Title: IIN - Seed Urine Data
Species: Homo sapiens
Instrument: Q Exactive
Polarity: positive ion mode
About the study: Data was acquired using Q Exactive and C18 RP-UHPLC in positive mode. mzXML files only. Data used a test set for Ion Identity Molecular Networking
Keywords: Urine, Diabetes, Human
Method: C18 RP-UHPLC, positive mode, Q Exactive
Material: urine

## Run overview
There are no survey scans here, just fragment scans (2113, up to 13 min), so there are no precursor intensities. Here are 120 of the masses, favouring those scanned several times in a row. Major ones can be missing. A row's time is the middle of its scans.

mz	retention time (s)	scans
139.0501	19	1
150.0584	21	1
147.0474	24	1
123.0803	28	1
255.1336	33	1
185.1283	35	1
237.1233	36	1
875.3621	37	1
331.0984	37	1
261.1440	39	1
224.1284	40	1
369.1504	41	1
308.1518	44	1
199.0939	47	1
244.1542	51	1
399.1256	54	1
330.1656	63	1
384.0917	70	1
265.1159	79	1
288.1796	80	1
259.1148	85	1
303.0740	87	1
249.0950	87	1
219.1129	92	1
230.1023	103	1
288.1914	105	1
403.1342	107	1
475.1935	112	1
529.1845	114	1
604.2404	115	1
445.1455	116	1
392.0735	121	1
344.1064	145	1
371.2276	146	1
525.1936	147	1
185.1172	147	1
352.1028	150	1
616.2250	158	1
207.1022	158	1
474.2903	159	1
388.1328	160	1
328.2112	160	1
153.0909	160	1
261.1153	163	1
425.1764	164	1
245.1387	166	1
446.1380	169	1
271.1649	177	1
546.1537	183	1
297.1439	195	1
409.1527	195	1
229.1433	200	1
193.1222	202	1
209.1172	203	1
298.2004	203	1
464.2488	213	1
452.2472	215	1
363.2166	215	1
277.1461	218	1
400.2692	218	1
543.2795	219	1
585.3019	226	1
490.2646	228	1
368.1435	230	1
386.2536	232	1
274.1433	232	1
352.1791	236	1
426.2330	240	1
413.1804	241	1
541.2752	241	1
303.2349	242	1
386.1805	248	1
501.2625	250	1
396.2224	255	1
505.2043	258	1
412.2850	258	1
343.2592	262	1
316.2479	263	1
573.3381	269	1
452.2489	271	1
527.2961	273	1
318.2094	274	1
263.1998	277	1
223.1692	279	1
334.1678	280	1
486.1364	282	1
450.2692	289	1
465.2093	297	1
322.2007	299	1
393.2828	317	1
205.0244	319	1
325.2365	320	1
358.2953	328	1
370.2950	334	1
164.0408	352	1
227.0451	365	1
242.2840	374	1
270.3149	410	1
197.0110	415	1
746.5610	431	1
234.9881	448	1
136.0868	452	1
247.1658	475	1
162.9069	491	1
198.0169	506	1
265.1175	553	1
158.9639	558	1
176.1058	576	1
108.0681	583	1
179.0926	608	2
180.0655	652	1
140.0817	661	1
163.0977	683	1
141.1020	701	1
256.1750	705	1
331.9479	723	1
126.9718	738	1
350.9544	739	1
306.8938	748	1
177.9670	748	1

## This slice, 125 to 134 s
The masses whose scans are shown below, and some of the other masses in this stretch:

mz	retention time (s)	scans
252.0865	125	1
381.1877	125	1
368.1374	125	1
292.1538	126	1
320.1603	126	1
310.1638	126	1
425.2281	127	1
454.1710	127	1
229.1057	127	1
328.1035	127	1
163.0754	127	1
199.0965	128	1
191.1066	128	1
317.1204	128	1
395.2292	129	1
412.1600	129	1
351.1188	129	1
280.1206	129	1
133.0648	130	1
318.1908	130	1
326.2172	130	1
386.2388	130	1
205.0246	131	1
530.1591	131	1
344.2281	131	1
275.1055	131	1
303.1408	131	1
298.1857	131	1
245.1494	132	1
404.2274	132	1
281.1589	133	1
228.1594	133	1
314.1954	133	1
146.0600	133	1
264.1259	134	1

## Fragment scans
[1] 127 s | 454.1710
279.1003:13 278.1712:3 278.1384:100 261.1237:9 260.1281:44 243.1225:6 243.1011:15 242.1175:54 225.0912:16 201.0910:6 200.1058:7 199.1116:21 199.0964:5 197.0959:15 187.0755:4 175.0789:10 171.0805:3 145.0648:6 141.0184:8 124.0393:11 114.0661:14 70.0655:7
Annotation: Assigned ions: 278.1384 C15H20NO4+, 242.1175 C15H16NO2+. C21H28NO10+; most likely C21H27NO10 as [M+H]+. No structure assigned. Confidence 0.94.

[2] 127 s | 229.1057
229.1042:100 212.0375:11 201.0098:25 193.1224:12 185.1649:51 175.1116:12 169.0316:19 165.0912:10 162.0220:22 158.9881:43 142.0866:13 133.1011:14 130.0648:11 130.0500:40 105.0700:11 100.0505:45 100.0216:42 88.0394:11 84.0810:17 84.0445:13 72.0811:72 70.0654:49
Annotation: Small ions: 100.0505 C3H6N3O+, 84.0810 C5H10N+, 84.0445 C4H6NO+, 72.0811 C4H10N+, 70.0654 C4H8N+. Possible markers: 84.0810 (lysine or pipecolate immonium), 84.0445 (glutamate or glutamine fragment), 70.0654 (proline immonium).

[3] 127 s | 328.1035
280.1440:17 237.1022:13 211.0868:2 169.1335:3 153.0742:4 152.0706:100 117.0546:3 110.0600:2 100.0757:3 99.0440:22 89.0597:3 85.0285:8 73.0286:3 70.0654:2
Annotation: Fragment formulas: 152.0706 C8H10NO2+, 99.0440 C5H7O2+, 85.0285 C4H5O2+. [M+H]+ of C14H17NO8; a weak lead is Acetaminophen glucuronide, CC(=O)Nc1ccc(OC2OC(C(=O)O)C(O)C(O)C2O)cc1 or something close to it. Confidence 0.69. Class: Organooxygen compounds.

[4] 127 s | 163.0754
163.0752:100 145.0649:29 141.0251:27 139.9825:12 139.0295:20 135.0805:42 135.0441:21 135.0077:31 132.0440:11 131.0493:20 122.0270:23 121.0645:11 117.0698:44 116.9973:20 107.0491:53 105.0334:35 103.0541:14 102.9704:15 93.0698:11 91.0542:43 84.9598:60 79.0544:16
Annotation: Fragments: 117.0698 C9H9+, 107.0491 C7H7O+. C10H11O2+; most likely C10H10O2 as [M+H]+. No structure assigned. Confidence 0.70.

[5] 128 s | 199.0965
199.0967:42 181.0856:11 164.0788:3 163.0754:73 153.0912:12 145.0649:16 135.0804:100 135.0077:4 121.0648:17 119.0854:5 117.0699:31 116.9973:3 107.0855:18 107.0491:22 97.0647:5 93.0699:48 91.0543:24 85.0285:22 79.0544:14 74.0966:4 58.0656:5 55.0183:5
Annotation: Assigned product ions: 163.0754 C10H11O2+, 135.0804 C9H11O+, 117.0699 C9H9+, 93.0699 C7H9+, 91.0543 C7H7+, 85.0285 C4H5O2+. Composition C10H15O4+; not identified further. Confidence 1.00.

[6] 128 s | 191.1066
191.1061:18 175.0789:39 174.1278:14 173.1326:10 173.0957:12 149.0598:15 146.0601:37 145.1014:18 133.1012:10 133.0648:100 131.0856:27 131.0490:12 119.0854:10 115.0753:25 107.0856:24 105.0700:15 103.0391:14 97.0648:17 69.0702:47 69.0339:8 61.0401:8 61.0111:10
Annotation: Assigned ions: 133.0648 C9H9O+, 131.0856 C10H11+, 69.0702 C5H9+. Composition C12H15O2+; not identified further. Confidence 0.99.

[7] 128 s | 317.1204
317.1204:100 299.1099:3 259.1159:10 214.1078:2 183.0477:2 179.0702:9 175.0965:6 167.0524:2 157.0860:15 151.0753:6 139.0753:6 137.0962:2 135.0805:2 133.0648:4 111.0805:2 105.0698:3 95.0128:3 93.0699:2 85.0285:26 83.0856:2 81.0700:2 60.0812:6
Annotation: Neutral losses: H2O to 299.1099. Small ions: 157.0860 C8H13O3+, 105.0698 C8H9+, 95.0128 C5H3O2+, 85.0285 C4H5O2+, 60.0812 C3H10N+. Possible markers: 85.0285 (the acylcarnitine marker).

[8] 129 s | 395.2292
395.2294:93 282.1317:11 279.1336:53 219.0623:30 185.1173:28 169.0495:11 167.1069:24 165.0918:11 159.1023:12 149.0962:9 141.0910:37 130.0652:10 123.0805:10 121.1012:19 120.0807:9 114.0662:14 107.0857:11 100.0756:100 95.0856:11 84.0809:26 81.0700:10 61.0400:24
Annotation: Candidate ion formulas, none certain: C19H31N4O5+ 0.49. Small ions: 141.0910 C8H13O2+, 121.1012 C9H13+, 114.0662 C4H8N3O+, 100.0756 C5H10NO+, 84.0809 C5H10N+. Possible markers: 84.0809 (lysine or pipecolate immonium).

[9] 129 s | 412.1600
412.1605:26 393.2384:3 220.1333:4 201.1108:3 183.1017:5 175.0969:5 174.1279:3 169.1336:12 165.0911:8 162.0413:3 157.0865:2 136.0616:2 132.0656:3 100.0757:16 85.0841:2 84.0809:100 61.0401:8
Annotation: Small ions: 169.1336 C9H17N2O+, 100.0757 C5H10NO+, 84.0809 C5H10N+. Possible markers: 84.0809 (lysine or pipecolate immonium).

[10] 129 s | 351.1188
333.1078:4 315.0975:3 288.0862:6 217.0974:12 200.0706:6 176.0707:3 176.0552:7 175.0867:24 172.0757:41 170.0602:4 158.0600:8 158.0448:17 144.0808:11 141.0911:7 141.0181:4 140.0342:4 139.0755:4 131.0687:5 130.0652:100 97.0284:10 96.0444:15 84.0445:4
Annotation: Assigned ions: 175.0867 C10H11N2O+, 172.0757 C11H10NO+, 158.0448 C6H8NO4+, 130.0652 C9H8N+. C16H19N2O7+; most likely C16H18N2O7 as [M+H]+. No structure assigned. Confidence 0.98.

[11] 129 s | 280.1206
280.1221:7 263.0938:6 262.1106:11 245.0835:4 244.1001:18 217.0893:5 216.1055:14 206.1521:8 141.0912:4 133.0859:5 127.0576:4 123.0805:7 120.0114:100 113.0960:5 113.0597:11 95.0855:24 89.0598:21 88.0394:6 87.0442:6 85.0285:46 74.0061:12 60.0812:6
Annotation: Assigned product ions: 120.0114 C3H6NO2S+, 95.0855 C7H11+, 85.0285 C4H5O2+. C11H22NO5S+; most likely C11H21NO5S as [M+H]+. No structure assigned. Confidence 0.89. Class: Carboxylic acids and derivatives.
Ranked candidates for C11H21NO5S [M+H]+:
- 0.15 CCCCCC(O)C(SCC(N)C(=O)O)C(=O)O (in silico)
- 0.85 none of these

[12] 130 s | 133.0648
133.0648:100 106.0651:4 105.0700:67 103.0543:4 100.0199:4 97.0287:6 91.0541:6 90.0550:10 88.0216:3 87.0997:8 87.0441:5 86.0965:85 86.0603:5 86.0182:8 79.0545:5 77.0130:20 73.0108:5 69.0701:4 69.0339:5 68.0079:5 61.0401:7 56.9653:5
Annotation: Neutral losses: CO to 105.0700. Small ions: 105.0700 C8H9+, 91.0541 C7H7+, 86.0965 C5H12N+, 79.0545 C6H7+, 69.0339 C4H5O+. Possible markers: 86.0965 (leucine or isoleucine immonium).

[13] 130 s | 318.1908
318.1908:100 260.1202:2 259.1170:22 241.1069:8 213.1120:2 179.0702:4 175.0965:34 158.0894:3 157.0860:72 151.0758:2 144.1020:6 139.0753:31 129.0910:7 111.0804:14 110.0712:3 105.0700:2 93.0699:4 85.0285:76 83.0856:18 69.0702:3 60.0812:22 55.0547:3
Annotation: Assigned product ions: 259.1170 C12H19O6+, 175.0965 C8H15O4+, 157.0860 C8H13O3+, 139.0753 C8H11O2+, 85.0285 C4H5O2+, 60.0812 C3H10N+. A weak lead: CAR 8:1;O2, C15H27NO6, [M+H]+. Confidence 0.53.

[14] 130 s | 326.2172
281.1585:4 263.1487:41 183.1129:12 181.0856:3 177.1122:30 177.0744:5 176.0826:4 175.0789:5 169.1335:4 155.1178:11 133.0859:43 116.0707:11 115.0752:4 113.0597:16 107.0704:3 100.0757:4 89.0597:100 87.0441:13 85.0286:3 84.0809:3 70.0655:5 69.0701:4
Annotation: Composition C14H32NO7+; not identified further. Another ion of the same compound would help confirm this. Confidence 0.97.

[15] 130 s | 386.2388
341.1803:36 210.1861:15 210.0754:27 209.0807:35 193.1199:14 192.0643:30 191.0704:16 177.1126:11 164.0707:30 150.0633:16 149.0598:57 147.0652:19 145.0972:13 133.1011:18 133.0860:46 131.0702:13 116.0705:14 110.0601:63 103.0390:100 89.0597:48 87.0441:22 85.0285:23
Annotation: Likely magnesium adduct ion: MgC18H36NO6+. Confidence 0.56.

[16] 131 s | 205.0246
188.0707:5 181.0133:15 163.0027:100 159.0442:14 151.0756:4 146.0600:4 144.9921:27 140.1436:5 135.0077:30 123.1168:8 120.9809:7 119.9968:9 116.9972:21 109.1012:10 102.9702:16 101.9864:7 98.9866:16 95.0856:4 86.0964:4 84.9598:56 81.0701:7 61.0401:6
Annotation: Likely calcium adduct ion: CaC3H9N4O4+. Confidence 0.82.

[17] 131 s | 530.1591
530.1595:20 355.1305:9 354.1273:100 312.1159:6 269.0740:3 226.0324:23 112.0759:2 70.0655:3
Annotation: Candidate ion formulas, none certain: C25H28N3O8S+ 0.24. Neutral losses: C6H8O6 to 354.1273.

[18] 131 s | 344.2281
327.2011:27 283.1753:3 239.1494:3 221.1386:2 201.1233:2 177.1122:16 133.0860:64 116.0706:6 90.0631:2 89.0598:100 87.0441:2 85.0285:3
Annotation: Assigned ions: 327.2011 C14H31O8+, 133.0860 C6H13O3+, 89.0598 C4H9O2+. C14H30O8, seen as [M+NH4]+; assigned to heptaethylene glycol, OCCOCCOCCOCCOCCOCCOCCO. Confidence 0.96. Class: Organooxygen compounds.
Ranked candidates for C14H30O8 [M+NH4]+:
- 0.96 heptaethylene glycol, OCCOCCOCCOCCOCCOCCOCCO
- 0.04 none of these

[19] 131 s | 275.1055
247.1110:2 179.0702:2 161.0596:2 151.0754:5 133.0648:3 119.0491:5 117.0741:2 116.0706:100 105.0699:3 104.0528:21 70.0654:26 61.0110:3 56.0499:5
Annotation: Fragment formulas: 116.0706 C5H10NO2+, 104.0528 C4H10NS+, 70.0654 C4H8N+. C11H19N2O4S+; most likely C11H18N2O4S as [M+H]+. No structure assigned. Confidence 0.99. Class: Carboxylic acids and derivatives.
Ranked candidates for C11H18N2O4S [M+H]+:
- 0.23 CSCCC(NC=O)C(=O)N1CCCC1C(=O)O (in silico)
- 0.77 none of these

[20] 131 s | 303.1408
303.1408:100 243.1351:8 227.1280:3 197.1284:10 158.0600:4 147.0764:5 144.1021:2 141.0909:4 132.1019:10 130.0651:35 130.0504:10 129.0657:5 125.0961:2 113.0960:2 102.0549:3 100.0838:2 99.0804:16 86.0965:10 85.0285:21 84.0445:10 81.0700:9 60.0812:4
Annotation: Candidate ion formulas, none certain: C10H19N6O5+ 0.16. Small ions: 132.1019 C6H14NO2+, 130.0651 C9H8N+, 99.0804 C6H11O+, 85.0285 C4H5O2+, 84.0445 C4H6NO+. Possible markers: 130.0651 (indole methylene), 85.0285 (the acylcarnitine marker), 84.0445 (glutamate or glutamine fragment).

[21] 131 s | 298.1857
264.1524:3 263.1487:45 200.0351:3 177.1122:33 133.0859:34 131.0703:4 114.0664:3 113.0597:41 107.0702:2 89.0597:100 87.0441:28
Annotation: Peaks explained: 263.1487 C12H23O6+, 133.0859 C6H13O3+, 113.0597 C6H9O2+, 89.0597 C4H9O2+. C12H28NO7+; most likely C12H24O7 as [M+NH4]+. No structure assigned. Confidence 0.99. Class: Organooxygen compounds.
Ranked candidates for C12H24O7 [M+NH4]+:
- 0.15 O=CCOCCOCCOCCOCCOCCO
- 0.08 1,4,7,10,13,16-hexaoxacyclooctadecan-2-ol, OC1COCCOCCOCCOCCOCCO1
- 0.07 1,4,7,10,13-pentaoxacycloheptadecane-15,16-diol, OC1COCCOCCOCCOCCOCC1O
- 0.06 O=C(CCCO)OCCOCCOCCOCCO (in silico)
- 0.64 none of these

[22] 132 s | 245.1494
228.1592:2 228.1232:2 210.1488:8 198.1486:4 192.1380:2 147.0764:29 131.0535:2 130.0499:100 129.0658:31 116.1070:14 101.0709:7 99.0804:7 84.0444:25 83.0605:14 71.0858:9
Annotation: Fragment formulas: 130.0499 C5H8NO3+, 129.0658 C5H9N2O2+. [M+H]+ of C11H20N2O4; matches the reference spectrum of CCCCCC(=O)NC(CCC(N)=O)C(=O)O.

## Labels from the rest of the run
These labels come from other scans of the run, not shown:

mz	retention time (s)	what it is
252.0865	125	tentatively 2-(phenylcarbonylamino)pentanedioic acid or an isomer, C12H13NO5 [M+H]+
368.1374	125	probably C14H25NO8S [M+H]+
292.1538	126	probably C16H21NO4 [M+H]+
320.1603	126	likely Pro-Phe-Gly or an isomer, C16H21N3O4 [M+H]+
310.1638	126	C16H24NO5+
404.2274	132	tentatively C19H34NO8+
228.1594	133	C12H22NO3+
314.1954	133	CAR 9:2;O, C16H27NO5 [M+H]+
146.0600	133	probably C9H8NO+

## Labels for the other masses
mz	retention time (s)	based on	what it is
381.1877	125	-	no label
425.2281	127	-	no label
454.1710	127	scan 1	probably C21H27NO10 [M+H]+
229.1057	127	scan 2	no label
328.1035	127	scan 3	tentatively Acetaminophen glucuronide or an isomer, C14H17NO8 [M+H]+
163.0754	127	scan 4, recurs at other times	probably C10H10O2 [M+H]+ (perhaps background, or a peak's tail)
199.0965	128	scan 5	C10H15O4+
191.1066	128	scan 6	C12H15O2+
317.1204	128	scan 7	no label
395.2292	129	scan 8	no label
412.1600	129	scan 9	no label
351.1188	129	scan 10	probably C16H18N2O7 [M+H]+
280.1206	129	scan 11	probably C11H21NO5S [M+H]+
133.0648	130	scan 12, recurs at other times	no label (perhaps background, or a peak's tail)
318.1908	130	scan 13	tentatively CAR 8:1;O2, C15H27NO6 [M+H]+
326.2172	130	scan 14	probably C14H32NO7+
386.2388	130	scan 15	probably a magnesium adduct ion
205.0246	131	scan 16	probably a calcium adduct ion
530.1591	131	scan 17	no label
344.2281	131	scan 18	heptaethylene glycol, C14H30O8 [M+NH4]+, usually a lab contaminant
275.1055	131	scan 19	probably C11H18N2O4S [M+H]+
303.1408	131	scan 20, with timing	probably [M+Na]+ of the molecule that gives 298.1857 (C12H24O7)
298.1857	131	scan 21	probably C12H24O7 [M+NH4]+
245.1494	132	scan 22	putatively CCCCCC(=O)NC(CCC(N)=O)C(=O)O, C11H20N2O4 [M+H]+
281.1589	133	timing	probably [M+H]+ of the molecule that gives 298.1857 (C12H24O7)
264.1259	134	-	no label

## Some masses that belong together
- At 131 s, 3 masses probably come from one molecule, C12H24O7: 298.1857 [M+NH4]+, 281.1589 [M+H]+ and 303.1408 [M+Na]+.